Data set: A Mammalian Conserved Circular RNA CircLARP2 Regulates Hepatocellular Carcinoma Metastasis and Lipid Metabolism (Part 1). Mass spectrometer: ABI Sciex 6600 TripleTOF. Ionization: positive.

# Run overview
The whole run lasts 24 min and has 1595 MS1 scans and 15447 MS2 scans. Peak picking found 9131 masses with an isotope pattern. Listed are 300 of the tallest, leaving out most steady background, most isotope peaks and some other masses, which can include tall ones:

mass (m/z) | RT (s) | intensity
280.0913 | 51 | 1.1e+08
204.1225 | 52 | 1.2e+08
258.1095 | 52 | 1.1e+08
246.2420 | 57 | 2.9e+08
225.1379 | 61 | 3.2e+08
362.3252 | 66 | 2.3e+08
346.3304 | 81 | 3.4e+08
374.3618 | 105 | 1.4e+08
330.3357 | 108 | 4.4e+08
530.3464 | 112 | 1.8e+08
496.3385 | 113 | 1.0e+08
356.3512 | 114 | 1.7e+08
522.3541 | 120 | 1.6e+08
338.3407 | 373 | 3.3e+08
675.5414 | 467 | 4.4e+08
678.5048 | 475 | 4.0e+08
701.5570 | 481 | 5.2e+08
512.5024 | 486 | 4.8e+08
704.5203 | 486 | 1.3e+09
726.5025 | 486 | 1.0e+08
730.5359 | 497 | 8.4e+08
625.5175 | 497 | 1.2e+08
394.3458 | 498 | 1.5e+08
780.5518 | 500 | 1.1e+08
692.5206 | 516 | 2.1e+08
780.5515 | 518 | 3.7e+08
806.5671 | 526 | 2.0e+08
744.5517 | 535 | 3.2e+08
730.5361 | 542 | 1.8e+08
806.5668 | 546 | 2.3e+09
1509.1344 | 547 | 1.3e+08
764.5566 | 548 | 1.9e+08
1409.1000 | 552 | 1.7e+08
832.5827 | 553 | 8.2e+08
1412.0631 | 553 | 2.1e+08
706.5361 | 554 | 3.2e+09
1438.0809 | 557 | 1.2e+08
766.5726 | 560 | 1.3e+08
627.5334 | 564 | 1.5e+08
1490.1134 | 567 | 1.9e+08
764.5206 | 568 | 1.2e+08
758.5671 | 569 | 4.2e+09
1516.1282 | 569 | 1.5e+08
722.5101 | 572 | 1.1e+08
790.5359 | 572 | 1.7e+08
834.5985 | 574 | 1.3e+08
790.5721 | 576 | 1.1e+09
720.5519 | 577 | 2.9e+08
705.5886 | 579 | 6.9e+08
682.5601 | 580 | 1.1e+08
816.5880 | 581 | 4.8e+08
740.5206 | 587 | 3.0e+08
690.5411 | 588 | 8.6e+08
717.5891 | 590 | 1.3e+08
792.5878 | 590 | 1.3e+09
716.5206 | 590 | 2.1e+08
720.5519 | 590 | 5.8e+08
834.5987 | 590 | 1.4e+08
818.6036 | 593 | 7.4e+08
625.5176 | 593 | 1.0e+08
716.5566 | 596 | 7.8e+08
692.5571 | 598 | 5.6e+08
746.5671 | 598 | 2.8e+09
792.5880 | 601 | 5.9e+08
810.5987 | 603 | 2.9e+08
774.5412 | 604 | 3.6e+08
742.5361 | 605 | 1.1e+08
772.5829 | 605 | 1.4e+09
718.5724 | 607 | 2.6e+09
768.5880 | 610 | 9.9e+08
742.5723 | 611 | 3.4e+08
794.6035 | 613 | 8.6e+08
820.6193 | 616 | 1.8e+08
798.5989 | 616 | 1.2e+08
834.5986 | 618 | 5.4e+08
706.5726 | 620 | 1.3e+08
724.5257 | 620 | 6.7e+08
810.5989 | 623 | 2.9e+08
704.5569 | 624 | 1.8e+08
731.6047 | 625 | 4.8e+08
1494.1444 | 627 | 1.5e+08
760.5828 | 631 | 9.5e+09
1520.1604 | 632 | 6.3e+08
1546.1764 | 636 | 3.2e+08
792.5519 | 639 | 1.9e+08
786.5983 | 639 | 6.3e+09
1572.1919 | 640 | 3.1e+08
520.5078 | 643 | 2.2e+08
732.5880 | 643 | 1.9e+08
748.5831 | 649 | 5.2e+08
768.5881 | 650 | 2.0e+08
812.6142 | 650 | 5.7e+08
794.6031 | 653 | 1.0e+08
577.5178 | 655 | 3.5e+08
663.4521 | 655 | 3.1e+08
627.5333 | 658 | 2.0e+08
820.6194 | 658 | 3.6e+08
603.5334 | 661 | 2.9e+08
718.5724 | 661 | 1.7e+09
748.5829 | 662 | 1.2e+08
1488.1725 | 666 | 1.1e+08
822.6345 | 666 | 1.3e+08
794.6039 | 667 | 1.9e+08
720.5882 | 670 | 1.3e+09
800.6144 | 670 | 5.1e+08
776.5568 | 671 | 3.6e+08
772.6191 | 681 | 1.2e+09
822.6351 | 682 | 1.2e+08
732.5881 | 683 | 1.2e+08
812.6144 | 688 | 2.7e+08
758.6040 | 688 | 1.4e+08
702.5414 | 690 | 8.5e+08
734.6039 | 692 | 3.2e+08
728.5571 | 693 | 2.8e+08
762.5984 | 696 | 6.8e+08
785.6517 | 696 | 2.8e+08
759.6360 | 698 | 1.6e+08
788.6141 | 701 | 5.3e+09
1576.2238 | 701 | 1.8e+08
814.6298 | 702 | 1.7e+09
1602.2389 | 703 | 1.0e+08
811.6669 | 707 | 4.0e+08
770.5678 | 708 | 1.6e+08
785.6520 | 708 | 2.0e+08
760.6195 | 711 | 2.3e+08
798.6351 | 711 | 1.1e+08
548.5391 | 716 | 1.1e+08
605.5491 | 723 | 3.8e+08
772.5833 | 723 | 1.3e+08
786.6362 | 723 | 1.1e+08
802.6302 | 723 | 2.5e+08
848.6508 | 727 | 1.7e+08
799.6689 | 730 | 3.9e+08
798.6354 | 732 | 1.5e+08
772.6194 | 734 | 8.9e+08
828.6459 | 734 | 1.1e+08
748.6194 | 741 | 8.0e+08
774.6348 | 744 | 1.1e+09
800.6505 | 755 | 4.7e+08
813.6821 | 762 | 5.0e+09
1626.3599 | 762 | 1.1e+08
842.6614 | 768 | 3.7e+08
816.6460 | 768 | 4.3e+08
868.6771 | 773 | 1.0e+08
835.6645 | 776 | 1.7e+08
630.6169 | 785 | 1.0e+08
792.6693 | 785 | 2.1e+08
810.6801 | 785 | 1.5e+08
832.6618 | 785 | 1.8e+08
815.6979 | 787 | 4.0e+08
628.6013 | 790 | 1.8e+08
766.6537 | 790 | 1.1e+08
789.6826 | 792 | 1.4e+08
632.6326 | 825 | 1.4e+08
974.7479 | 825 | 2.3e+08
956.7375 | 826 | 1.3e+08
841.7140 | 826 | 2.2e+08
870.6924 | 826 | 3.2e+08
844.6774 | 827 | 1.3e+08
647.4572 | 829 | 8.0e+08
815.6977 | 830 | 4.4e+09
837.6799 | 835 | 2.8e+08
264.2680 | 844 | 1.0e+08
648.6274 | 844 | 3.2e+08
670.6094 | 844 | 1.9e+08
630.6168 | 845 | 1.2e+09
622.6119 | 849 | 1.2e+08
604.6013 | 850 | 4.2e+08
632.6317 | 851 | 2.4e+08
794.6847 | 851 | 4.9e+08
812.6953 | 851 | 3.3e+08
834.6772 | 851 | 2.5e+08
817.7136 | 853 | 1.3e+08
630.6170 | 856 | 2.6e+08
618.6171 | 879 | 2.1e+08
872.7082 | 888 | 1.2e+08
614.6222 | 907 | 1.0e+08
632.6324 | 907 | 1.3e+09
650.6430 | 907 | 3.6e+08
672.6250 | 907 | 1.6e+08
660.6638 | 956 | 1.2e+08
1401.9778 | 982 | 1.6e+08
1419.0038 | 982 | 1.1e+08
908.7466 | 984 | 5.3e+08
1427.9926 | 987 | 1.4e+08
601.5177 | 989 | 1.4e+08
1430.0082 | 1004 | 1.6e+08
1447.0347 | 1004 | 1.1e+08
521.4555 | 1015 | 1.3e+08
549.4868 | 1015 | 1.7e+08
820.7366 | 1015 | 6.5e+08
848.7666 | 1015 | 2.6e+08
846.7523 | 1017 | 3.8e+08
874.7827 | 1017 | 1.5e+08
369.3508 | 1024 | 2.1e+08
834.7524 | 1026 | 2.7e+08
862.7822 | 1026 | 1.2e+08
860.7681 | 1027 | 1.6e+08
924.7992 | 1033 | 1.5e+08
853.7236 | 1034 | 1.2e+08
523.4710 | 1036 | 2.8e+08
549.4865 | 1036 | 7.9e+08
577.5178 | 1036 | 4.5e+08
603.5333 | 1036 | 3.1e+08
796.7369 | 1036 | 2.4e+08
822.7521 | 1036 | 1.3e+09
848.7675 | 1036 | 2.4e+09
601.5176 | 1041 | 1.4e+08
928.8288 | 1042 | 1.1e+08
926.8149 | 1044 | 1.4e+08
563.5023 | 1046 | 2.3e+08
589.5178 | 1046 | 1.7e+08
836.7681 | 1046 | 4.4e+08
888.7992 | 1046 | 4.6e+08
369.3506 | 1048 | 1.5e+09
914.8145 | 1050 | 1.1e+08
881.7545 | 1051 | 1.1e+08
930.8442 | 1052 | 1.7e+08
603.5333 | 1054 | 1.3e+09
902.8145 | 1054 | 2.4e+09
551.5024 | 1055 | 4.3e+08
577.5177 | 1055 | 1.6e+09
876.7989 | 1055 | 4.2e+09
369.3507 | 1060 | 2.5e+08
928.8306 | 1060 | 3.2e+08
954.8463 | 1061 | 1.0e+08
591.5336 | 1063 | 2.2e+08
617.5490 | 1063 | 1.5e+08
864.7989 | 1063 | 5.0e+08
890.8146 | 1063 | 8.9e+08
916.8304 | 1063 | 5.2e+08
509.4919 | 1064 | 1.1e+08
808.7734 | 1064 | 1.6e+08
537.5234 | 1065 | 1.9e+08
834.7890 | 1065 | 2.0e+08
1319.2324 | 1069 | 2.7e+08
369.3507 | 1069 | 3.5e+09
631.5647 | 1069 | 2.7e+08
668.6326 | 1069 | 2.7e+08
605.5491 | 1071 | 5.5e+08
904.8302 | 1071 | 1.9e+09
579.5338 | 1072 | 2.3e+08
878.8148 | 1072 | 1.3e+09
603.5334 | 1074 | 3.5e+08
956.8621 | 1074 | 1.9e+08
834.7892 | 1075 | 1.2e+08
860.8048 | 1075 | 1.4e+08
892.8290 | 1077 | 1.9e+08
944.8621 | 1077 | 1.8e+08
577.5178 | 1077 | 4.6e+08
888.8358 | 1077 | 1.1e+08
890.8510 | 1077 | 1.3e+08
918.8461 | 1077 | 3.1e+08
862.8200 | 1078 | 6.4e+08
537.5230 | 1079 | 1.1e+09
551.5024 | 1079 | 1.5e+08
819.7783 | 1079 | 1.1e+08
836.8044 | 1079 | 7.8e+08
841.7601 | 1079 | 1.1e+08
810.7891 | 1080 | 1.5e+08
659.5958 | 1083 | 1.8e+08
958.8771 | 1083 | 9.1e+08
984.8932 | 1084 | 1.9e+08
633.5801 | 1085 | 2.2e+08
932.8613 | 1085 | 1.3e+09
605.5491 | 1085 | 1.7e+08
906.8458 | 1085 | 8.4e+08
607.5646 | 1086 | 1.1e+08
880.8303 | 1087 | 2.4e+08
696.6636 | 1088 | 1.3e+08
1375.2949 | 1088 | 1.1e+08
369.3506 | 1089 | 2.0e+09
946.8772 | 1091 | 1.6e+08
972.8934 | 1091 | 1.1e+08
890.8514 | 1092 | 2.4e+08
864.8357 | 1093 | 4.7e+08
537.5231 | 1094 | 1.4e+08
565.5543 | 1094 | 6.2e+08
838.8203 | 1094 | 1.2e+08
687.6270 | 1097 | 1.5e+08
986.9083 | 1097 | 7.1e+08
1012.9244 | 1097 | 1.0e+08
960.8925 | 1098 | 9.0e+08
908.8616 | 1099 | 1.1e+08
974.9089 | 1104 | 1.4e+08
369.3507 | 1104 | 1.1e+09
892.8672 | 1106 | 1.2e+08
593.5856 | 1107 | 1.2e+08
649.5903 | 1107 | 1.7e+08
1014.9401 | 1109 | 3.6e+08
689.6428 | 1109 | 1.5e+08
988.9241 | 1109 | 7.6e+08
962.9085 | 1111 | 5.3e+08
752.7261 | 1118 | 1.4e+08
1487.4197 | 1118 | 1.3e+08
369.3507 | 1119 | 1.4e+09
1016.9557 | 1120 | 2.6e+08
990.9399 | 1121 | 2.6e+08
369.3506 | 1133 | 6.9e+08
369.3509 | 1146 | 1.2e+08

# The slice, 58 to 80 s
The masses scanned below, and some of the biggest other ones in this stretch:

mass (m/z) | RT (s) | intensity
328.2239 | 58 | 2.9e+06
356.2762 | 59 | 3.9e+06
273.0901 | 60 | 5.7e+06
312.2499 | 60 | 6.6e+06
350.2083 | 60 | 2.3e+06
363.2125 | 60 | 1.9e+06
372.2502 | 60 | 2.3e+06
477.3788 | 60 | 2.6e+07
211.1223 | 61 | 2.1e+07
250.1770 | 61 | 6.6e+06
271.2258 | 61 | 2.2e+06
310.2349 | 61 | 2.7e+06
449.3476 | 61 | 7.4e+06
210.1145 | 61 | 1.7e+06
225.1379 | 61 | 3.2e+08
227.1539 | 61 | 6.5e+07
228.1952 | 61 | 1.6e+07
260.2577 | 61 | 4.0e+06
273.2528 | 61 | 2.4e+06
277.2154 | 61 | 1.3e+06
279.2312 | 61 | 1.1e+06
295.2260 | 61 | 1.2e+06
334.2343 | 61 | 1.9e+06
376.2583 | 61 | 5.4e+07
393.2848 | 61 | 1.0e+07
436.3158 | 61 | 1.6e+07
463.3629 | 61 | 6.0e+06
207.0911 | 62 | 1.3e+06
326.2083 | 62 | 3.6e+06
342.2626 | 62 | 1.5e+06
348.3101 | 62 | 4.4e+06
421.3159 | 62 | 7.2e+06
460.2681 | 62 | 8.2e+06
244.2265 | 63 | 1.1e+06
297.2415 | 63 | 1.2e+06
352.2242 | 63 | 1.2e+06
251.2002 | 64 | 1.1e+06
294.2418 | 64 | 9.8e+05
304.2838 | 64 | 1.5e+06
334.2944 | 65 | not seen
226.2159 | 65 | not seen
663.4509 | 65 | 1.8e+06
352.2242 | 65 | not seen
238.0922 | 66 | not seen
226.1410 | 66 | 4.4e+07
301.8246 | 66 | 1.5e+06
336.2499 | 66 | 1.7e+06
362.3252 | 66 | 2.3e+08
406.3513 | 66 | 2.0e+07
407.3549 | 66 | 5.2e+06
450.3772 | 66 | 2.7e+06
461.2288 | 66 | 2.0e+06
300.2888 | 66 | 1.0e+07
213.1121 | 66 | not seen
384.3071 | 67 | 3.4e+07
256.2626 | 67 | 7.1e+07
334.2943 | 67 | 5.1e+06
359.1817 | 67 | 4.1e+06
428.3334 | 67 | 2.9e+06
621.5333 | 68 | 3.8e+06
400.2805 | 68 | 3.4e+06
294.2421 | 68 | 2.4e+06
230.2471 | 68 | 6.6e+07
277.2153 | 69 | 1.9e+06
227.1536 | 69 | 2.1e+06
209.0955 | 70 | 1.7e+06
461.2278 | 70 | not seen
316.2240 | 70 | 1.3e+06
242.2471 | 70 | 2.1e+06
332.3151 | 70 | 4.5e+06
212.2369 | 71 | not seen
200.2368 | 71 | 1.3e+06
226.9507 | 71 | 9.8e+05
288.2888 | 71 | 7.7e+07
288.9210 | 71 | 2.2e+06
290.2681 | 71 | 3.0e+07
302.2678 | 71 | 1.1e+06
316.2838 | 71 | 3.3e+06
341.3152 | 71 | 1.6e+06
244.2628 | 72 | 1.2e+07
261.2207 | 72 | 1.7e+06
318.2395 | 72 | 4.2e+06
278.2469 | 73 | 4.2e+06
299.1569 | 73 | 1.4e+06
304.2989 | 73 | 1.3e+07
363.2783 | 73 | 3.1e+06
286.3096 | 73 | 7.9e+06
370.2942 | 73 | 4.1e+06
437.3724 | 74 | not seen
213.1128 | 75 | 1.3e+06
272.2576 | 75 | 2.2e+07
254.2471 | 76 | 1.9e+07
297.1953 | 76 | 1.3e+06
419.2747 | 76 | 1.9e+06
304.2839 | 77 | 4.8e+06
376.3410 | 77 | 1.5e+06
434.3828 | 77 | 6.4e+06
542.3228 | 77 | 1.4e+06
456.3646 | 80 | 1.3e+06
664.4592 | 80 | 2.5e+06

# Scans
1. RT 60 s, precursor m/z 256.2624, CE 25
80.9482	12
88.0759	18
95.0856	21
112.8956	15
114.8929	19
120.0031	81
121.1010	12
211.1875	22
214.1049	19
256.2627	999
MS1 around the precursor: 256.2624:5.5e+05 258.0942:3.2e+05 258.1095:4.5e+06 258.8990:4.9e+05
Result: The ion is C16H34NO+. This scan alone may not settle the call.

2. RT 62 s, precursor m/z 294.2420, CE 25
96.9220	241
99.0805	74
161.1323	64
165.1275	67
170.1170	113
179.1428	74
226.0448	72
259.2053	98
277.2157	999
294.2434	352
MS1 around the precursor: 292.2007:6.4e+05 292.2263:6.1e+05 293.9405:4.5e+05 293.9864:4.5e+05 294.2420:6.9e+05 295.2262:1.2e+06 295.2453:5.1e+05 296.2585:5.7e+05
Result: Neutral losses: NH3 to 277.2157. Low-mass fragments fit 165.1275 C11H17O+, 161.1323 C12H17+, 99.0805 C6H11O+. The spectrum may be mixed.

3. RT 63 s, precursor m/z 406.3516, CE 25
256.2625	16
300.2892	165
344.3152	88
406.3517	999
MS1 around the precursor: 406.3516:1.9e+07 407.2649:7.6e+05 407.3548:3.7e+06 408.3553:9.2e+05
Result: Tentatively CCCCCCCCCCCCN(CCOCCO)CCOCCOCCO or a related isomer (C22H47NO5, [M+H]+). (p = 0.67) Likely class: Organonitrogen compounds.

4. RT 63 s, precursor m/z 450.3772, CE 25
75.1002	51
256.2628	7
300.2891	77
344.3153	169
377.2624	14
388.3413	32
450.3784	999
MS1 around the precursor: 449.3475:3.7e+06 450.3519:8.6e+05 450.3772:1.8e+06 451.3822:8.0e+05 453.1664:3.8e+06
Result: Tentative formulas, best first: C24H52NO6+, score 0.53. If C24H52NO6+: peaks explained: 388.3413 C22H46NO4+, 344.3153 C20H42NO3+, 300.2891 C18H38NO2+.

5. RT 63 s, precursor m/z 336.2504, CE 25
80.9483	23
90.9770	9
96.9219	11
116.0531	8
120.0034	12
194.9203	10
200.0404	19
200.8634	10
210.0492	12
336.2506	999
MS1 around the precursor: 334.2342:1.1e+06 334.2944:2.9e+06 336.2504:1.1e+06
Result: Not annotated.

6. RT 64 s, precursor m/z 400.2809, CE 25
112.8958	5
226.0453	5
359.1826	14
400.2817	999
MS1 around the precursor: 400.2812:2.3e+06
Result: Tentative composition C20H43KNO4+. Another ion of the same compound would help confirm this.

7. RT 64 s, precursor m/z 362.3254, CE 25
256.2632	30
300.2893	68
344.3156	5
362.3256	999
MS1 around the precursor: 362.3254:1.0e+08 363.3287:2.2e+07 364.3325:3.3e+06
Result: Fragments: 344.3156 C20H42NO3+, 300.2893 C18H38NO2+, 256.2632 C16H34NO+. C20H44NO4+; most likely C20H43NO4 as [M+H]+. No structure assigned. (p = 0.87). Likely class: Organonitrogen compounds.
Candidates for C20H43NO4 [M+H]+, with the chance of each:
- 0.36 CCCCCCCCCCCCN(CCOCCO)CCOCCO
- 0.64 not listed

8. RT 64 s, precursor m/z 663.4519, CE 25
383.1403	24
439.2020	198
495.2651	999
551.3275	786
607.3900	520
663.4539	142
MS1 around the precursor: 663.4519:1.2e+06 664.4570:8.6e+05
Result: Level 2: Tris(2,4-di-tert-butylphenyl)phosphate | C42H63O4P | [M+H]+ | CC(C)(C)c1ccc(OP(=O)(Oc2ccc(C(C)(C)C)cc2C(C)(C)C)Oc2ccc(C(C)(C)C)cc2C(C)(C)C)c(C(C)(C)C)c1. Class: Organic phosphoric acids and derivatives.

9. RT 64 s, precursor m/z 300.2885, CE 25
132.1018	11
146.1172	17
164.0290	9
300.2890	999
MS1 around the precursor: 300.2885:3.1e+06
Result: Appears at about the same time as scan 3, which has this ion among its fragments, so it may be a piece broken off in the ion source. Going by this scan only: The ion is C18H38NO2+. (p = 0.96)

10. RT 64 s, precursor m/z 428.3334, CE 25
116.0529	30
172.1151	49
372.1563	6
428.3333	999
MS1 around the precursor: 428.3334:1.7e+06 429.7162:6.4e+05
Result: Elutes with scan 3, and together they fit one molecule, C22H47NO5, as [M+H]+ there and [M+Na]+ here. That would make the ion C22H47NNaO5+.

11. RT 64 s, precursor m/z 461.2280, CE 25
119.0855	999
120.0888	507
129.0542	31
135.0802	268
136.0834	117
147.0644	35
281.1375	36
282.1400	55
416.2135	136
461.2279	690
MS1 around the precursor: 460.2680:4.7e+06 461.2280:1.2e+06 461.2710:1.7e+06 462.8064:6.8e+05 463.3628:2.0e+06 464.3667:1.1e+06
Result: Low-mass fragments fit 135.0802 C9H11O+, 119.0855 C9H11+. The spectrum may be mixed.

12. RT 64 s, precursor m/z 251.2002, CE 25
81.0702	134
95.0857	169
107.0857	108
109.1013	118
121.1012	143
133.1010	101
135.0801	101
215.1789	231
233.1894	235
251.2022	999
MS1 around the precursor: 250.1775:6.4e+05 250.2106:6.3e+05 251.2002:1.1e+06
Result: The ion is C16H27O2+. (p = 1.00)

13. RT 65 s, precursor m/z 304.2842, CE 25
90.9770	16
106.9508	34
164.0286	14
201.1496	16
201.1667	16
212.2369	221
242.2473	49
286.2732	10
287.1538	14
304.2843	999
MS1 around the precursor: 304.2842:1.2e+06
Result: Tentative composition C17H38NO3+. (p = 0.83)

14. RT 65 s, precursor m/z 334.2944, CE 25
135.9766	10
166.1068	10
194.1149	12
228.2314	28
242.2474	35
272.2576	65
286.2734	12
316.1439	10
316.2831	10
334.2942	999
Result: C18H40NO4+; most likely C18H39NO4 as [M+H]+. No structure assigned. This scan alone may not settle the call. (p = 0.88).
Candidates for C18H39NO4 [M+H]+, with the chance of each:
- 0.11 CCCCCCCCCCCC[N+]([O-])(CCO)CCOCCO (in silico)
- 0.10 3-[2,3-dihydroxypropyl(dodecyl)amino]propane-1,2-diol, CCCCCCCCCCCCN(CC(O)CO)CC(O)CO
- 0.79 not listed

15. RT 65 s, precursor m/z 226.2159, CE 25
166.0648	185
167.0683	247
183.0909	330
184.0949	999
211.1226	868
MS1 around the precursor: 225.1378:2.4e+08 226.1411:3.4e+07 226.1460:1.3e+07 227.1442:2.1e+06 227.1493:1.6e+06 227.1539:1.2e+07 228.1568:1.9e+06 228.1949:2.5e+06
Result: The ion is C14H28NO+. Another ion of the same compound would help confirm this.

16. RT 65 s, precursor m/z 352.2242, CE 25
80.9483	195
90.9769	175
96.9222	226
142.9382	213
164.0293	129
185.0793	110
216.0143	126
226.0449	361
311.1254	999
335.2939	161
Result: No annotation.

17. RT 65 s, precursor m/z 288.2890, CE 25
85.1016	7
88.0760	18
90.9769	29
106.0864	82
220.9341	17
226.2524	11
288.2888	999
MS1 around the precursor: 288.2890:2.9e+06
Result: The ion is C17H38NO2+. (p = 1.00)

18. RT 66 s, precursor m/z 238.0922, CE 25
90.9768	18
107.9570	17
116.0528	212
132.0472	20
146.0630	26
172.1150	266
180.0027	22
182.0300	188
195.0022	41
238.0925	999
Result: Tentative formulas, best first: C9H20NO2S2+, score 0.71. Top candidate: [M+H]+ of C9H19NO2S2. If C9H20NO2S2+: assigned product ions: 182.0300 C5H12NO2S2+, 172.1150 C9H18NS+, 146.0630 C6H12NOS+, 116.0528 C5H10NS+. Neutral losses: C4H8 to 182.0300.

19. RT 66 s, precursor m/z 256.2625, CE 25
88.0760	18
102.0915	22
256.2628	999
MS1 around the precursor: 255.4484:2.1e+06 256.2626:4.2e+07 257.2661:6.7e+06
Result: Comes out with scan 7, which has this ion among its fragments, so it may be a piece formed before the scan. Going by this scan only: C16H34NO+; most likely C16H33NO as [M+H]+. No structure assigned. This scan alone may not settle the call. (p = 0.84).
Candidates for C16H33NO [M+H]+, with the chance of each:
- 0.24 Palmitamide, CCCCCCCCCCCCCCCC(N)=O
- 0.04 N-methylpentadecanamide, CCCCCCCCCCCCCCC(=O)NC
- 0.04 N-tetradecylacetamide, CCCCCCCCCCCCCCNC(C)=O
- 0.68 not listed

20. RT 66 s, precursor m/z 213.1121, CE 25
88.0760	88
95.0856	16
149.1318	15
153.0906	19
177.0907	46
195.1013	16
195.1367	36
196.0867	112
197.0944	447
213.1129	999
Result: C12H13N4+; most likely C12H12N4 as [M+H]+. No structure assigned. (p = 0.86).
Candidates for C12H12N4 [M+H]+, with the chance of each:
- 0.12 carbazole-3,6,9-triamine, Nc1ccc2c(c1)c1cc(N)ccc1n2N
- 0.10 carbazole-2,7,9-triamine, Nc1ccc2c3ccc(N)cc3n(N)c2c1
- 0.05 5,10-dihydrophenazine-2,8-diamine, Nc1ccc2c(c1)Nc1cc(N)ccc1N2
- 0.05 biphenylene-2,3,6,7-tetramine, Nc1cc2c(cc1N)-c1cc(N)c(N)cc1-2
- 0.68 not listed

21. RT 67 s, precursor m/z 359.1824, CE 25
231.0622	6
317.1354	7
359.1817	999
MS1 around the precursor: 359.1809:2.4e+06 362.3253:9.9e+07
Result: C19H28NaO5+; most likely C19H28O5 as [M+Na]+. No structure assigned. (p = 0.77)

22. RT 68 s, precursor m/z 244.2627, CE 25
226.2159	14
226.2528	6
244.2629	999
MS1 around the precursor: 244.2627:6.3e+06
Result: The ion is C15H34NO+. This scan alone may not settle the call.

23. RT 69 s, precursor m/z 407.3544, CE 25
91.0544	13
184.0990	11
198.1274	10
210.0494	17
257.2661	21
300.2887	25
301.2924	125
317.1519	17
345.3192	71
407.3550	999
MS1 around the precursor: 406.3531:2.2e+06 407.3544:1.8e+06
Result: Tentative composition C22H48NO5+. The selected precursor is its M+1 isotope peak.

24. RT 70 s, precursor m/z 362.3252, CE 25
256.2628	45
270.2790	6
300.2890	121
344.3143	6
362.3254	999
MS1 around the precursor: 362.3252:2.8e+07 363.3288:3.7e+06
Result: C20H44NO4+; most likely C20H43NO4 as [M+H]+. No structure assigned. (p = 0.87). Likely class: Organonitrogen compounds.
Candidates for C20H43NO4 [M+H]+, with the chance of each:
- 0.36 CCCCCCCCCCCCN(CCOCCO)CCOCCO
- 0.64 not listed

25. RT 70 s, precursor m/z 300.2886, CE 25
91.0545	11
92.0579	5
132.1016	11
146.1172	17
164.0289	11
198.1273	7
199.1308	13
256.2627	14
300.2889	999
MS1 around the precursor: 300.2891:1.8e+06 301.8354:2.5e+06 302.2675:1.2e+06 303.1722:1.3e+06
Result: Comes out with scan 3, whose fragments include this mass, so it may be a piece formed before the scan. From this scan alone: Fragment formulas: 256.2627 C16H34NO+, 146.1172 C7H16NO2+, 132.1016 C6H14NO2+, 91.0545 C7H7+. Tentative composition C18H38NO2+. (p = 0.81).
Candidates for C18H38NO2 [M]+, with the chance of each:
- 0.50 2-(4-dodecylmorpholin-4-ium-4-yl)ethanol, CCCCCCCCCCCC[N+]1(CCO)CCOCC1
- 0.50 not listed

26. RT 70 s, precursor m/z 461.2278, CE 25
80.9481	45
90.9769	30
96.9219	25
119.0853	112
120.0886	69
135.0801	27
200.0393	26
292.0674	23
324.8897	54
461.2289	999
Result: Low-mass fragments fit 135.0801 C9H11O+, 119.0853 C9H11+.

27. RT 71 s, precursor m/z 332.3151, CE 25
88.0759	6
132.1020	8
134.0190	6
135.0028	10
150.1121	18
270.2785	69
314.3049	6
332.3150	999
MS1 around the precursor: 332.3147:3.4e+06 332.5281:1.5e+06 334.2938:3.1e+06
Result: Fragments: 314.3049 C19H40NO2+, 270.2785 C17H36NO+, 150.1121 C6H16NO3+, 132.1020 C6H14NO2+, 88.0759 C4H10NO+. C19H42NO3+; most likely C19H41NO3 as [M+H]+. No structure assigned. (p = 0.81).
Candidates for C19H41NO3 [M+H]+, with the chance of each:
- 0.20 CCCCCCCCCCCCCN(CCO)CCOCCO (in silico)
- 0.80 not listed

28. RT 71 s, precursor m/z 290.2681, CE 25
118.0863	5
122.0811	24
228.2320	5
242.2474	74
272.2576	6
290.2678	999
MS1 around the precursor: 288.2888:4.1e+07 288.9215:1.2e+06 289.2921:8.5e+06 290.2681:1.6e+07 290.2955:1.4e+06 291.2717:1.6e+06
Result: C16H36NO3+; most likely C16H35NO3 as [M+H]+. No structure assigned. (p = 0.76)

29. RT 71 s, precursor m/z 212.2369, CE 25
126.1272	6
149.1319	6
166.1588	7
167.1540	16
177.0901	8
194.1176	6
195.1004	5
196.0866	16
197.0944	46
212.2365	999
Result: The ion is C14H30N+. Possibly formed in the source.

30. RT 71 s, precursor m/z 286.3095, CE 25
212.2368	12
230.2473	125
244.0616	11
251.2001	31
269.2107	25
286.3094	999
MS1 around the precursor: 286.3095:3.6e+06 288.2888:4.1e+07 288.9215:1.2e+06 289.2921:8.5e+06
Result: Tentative composition C18H40NO+. (p = 0.65)

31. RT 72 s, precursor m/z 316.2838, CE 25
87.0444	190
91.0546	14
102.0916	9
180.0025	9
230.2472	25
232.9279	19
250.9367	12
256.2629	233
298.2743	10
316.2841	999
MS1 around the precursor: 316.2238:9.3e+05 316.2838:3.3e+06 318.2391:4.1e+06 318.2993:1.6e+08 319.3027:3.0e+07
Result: The ion is C18H38NO3+. (p = 1.00)

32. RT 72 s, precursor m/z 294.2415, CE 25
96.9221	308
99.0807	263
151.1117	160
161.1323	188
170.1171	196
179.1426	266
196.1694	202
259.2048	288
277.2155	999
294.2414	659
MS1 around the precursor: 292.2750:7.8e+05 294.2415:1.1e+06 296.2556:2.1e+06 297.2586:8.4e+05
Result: A weak lead: FA 18:3;O amide, C18H31NO2, [M+H]+. (p = 0.62)

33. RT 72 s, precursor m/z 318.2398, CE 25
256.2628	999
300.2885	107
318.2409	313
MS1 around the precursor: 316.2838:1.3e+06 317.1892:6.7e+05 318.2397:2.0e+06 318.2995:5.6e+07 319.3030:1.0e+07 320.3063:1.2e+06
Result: The ion is C18H33NNaO2+. Another ion of the same compound would help confirm this. The spectrum may be mixed.

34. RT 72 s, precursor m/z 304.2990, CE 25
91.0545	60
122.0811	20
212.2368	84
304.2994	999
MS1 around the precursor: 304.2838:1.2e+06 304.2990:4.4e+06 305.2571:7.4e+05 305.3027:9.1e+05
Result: The ion is C21H38N+. (p = 1.00)

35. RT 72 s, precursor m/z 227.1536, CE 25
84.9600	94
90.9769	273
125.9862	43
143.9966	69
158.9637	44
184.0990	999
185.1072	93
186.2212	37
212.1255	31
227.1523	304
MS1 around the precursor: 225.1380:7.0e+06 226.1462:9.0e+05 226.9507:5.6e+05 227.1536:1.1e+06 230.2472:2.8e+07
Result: N-Isopropyl-N-phenyl-p-phenylenediamine, CC(C)Nc1ccc(Nc2ccccc2)cc1; C15H18N2, [M+H]+. No standard was run. (p = 0.96). Likely class: Organonitrogen compounds.
Candidates for C15H18N2 [M+H]+, with the chance of each:
- 0.96 N-Isopropyl-N-phenyl-p-phenylenediamine, CC(C)Nc1ccc(Nc2ccccc2)cc1
- 0.04 not listed

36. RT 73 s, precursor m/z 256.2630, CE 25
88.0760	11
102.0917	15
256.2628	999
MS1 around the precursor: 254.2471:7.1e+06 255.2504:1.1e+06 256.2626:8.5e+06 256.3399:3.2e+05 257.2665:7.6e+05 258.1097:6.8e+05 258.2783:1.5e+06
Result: Elutes with scan 7, which has this ion among its fragments, so it may be a piece formed before the scan. From this scan alone: C16H34NO+; most likely C16H33NO as [M+H]+. No structure assigned. This scan alone may not settle the call. (p = 0.84).
Candidates for C16H33NO [M+H]+, with the chance of each:
- 0.24 Palmitamide, CCCCCCCCCCCCCCCC(N)=O
- 0.04 N-methylpentadecanamide, CCCCCCCCCCCCCCC(=O)NC
- 0.04 N-tetradecylacetamide, CCCCCCCCCCCCCCNC(C)=O
- 0.68 not listed

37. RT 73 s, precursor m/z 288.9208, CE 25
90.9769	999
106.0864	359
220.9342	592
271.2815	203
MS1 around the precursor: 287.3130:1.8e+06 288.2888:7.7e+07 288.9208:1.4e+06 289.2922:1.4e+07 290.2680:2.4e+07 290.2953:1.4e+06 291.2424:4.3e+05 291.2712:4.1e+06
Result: Likely inorganic or metal-containing ion. (p = 0.65) The spectrum may be mixed.

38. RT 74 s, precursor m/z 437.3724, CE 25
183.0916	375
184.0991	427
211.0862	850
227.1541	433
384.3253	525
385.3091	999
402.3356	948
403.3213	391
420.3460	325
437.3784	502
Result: Tentative formulas, best first: C26H49N2O3+, score 0.92. Top candidate: [M+H]+ of C26H48N2O3. If C26H49N2O3+: peaks explained: 402.3356 C26H44NO2+, 384.3253 C26H42NO+. Neutral losses: NH3 to 420.3460, H2O + NH3 to 402.3356.

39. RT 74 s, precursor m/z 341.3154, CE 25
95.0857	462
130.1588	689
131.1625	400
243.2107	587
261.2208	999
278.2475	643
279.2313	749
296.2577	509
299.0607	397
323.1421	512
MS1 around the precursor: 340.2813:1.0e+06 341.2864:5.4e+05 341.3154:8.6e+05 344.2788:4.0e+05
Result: Tentative composition C20H41N2O2+. Another ion of the same compound would help confirm this.

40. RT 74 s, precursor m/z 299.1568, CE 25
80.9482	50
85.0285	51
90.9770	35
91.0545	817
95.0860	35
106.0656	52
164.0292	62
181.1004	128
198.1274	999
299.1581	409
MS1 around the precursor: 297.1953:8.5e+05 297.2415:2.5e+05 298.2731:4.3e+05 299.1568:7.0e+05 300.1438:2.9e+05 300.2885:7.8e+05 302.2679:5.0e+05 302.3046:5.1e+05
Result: Peaks explained: 198.1274 C14H16N+, 181.1004 C14H13+, 106.0656 C7H8N+, 91.0545 C7H7+. The ion is C18H23N2S+. (p = 0.98) Likely class: Benzene and substituted derivatives.

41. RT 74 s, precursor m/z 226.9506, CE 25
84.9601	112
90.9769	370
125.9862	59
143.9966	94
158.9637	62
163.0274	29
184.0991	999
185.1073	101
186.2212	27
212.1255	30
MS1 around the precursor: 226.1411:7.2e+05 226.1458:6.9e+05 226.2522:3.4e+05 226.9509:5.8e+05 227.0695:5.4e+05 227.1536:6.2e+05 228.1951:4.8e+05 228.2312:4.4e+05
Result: Likely salt cluster ion. (p = 0.95) The spectrum may be mixed.

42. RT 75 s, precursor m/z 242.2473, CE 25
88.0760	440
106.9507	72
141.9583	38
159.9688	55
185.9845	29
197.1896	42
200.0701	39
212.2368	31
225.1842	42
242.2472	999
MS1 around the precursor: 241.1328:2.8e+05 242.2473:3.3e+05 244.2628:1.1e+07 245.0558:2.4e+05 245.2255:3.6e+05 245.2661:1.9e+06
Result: Elutes with scan 28, which has this ion among its fragments, so it may be a piece broken off in the ion source. Without that clue: The ion is C15H32NO+. Possibly formed in the source. (p = 1.00)

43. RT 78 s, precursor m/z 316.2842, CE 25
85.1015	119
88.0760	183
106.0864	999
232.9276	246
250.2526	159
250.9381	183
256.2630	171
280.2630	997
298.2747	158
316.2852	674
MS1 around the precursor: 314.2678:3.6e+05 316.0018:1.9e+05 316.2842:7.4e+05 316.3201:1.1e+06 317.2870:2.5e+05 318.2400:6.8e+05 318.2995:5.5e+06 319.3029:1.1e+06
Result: The ion is C18H38NO3+. (p = 0.99)

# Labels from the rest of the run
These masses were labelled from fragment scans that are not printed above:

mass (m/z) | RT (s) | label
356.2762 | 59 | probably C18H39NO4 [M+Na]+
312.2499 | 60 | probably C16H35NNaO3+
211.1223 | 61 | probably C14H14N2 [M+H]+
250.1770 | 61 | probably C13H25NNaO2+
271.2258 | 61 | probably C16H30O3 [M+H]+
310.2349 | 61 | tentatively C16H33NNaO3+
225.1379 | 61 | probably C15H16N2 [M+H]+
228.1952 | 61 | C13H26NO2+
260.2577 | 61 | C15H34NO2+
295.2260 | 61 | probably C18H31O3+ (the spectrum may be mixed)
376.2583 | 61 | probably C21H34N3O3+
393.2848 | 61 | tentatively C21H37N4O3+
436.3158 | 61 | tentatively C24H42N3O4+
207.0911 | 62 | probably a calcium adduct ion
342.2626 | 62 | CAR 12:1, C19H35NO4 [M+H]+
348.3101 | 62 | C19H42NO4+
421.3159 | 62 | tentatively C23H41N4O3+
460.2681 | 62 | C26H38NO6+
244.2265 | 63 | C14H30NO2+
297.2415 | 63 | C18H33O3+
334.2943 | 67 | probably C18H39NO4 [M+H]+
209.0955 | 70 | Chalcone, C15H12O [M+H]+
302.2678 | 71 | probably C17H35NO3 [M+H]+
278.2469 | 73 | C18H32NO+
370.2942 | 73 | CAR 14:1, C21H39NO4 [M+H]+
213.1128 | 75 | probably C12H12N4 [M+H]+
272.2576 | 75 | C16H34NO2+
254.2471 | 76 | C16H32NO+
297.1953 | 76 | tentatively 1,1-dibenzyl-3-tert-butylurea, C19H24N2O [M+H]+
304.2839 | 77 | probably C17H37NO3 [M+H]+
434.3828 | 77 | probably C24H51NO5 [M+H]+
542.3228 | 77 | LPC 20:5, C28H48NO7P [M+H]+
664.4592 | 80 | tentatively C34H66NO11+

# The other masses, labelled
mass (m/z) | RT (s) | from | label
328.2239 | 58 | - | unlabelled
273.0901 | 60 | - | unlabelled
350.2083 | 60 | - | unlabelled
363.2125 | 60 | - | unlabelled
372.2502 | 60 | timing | probably [M+K]+ of the molecule that gives 356.2762 (C18H39NO4)
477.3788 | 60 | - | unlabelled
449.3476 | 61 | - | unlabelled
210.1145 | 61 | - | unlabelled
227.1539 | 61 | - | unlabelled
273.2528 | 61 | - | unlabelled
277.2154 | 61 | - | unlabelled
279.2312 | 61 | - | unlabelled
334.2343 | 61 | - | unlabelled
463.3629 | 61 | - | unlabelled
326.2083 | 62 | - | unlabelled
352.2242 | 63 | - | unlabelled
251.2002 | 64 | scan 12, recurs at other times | C16H27O2+ (perhaps background, or a peak's tail)
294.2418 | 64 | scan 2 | unlabelled
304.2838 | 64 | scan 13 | tentatively C17H38NO3+
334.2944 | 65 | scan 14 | probably C18H39NO4 [M+H]+ (not in the survey scan, so doubtful)
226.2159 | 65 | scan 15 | probably C14H28NO+ (not in the survey scan, so doubtful)
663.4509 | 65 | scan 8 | putatively Tris(2,4-di-tert-butylphenyl)phosphate, C42H63O4P [M+H]+, usually a lab contaminant
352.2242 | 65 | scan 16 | unlabelled
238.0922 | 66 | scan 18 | unlabelled
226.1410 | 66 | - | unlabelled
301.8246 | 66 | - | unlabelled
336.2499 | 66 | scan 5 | unlabelled
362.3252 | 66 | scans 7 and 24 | probably C20H43NO4 [M+H]+
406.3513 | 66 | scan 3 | tentatively CCCCCCCCCCCCN(CCOCCO)CCOCCOCCO or an isomer, C22H47NO5 [M+H]+, usually a lab contaminant
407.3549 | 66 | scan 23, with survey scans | probably an isotope peak of 406.3513
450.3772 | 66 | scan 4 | unlabelled
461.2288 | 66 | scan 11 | unlabelled
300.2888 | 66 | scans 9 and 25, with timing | C18H38NO2+, probably an in-source fragment of the molecule that gives 406.3513 (tentatively CCCCCCCCCCCCN(CCOCCO)CCOCCOCCO or an isomer), usually a lab contaminant
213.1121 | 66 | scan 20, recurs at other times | probably C12H12N4 [M+H]+ (not in the survey scan, so doubtful) (perhaps background, or a peak's tail)
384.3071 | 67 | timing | probably [M+Na]+ of the molecule that gives 362.3252 (C20H43NO4)
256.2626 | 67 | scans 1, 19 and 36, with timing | C16H34NO+, probably an in-source fragment of the molecule that gives 362.3252 (C20H43NO4)
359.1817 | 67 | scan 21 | probably C19H28O5 [M+Na]+
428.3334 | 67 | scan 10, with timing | probably [M+Na]+ of the molecule that gives 406.3513 (tentatively CCCCCCCCCCCCN(CCOCCO)CCOCCOCCO or an isomer), usually a lab contaminant
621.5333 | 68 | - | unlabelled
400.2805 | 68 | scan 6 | tentatively C20H43KNO4+
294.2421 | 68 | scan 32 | tentatively FA 18:3;O amide, C18H31NO2 [M+H]+
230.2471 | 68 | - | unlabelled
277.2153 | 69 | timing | probably [M+H-NH3]+ of the molecule that gives 294.2421 (tentatively FA 18:3;O amide)
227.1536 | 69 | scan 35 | N-Isopropyl-N-phenyl-p-phenylenediamine, C15H18N2 [M+H]+, usually a lab contaminant
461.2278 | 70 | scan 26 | unlabelled
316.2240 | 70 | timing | probably [M+Na]+ of the molecule that gives 294.2421 (tentatively FA 18:3;O amide)
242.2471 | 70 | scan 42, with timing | C15H32NO+, probably an in-source fragment of the molecule that gives 290.2681 (C16H35NO3)
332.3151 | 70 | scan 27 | probably C19H41NO3 [M+H]+
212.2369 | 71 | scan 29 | probably C14H30N+ (not in the survey scan, so doubtful)
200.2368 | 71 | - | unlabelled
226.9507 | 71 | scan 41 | probably a salt cluster ion
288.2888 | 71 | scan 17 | C17H38NO2+
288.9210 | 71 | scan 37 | probably an inorganic or metal-containing ion
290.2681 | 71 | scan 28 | probably C16H35NO3 [M+H]+
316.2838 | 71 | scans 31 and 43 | C18H38NO3+
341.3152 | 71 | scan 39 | tentatively C20H41N2O2+
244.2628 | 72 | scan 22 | probably C15H34NO+
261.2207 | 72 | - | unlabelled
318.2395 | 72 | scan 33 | probably C18H33NNaO2+ (the spectrum may be mixed)
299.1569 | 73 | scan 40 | C18H23N2S+
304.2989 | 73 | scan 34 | C21H38N+
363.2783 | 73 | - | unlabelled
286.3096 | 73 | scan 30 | tentatively C18H40NO+
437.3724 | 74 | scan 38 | unlabelled
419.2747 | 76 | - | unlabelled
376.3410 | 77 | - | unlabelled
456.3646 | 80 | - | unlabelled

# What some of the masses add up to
- At 59 s, 2 masses probably come from one molecule, C18H39NO4: 356.2762 [M+Na]+ and 372.2502 [M+K]+.
- At 66 s, 3 masses probably come from one molecule, tentatively CCCCCCCCCCCCN(CCOCCO)CCOCCOCCO or an isomer (C22H47NO5), usually a lab contaminant: 406.3513 [M+H]+, 428.3334 [M+Na]+ and 300.2888 fragment.
- At 66 s, 3 masses probably come from one molecule, C20H43NO4: 362.3252 [M+H]+, 384.3071 [M+Na]+ and 256.2626 fragment.
- At 68 s, 3 masses probably come from one molecule, tentatively FA 18:3;O amide (C18H31NO2): 294.2421 [M+H]+, 316.2240 [M+Na]+ and 277.2153 [M+H-NH3]+.
- At 71 s, 2 masses probably come from one molecule, C16H35NO3: 290.2681 [M+H]+ and 242.2471 fragment.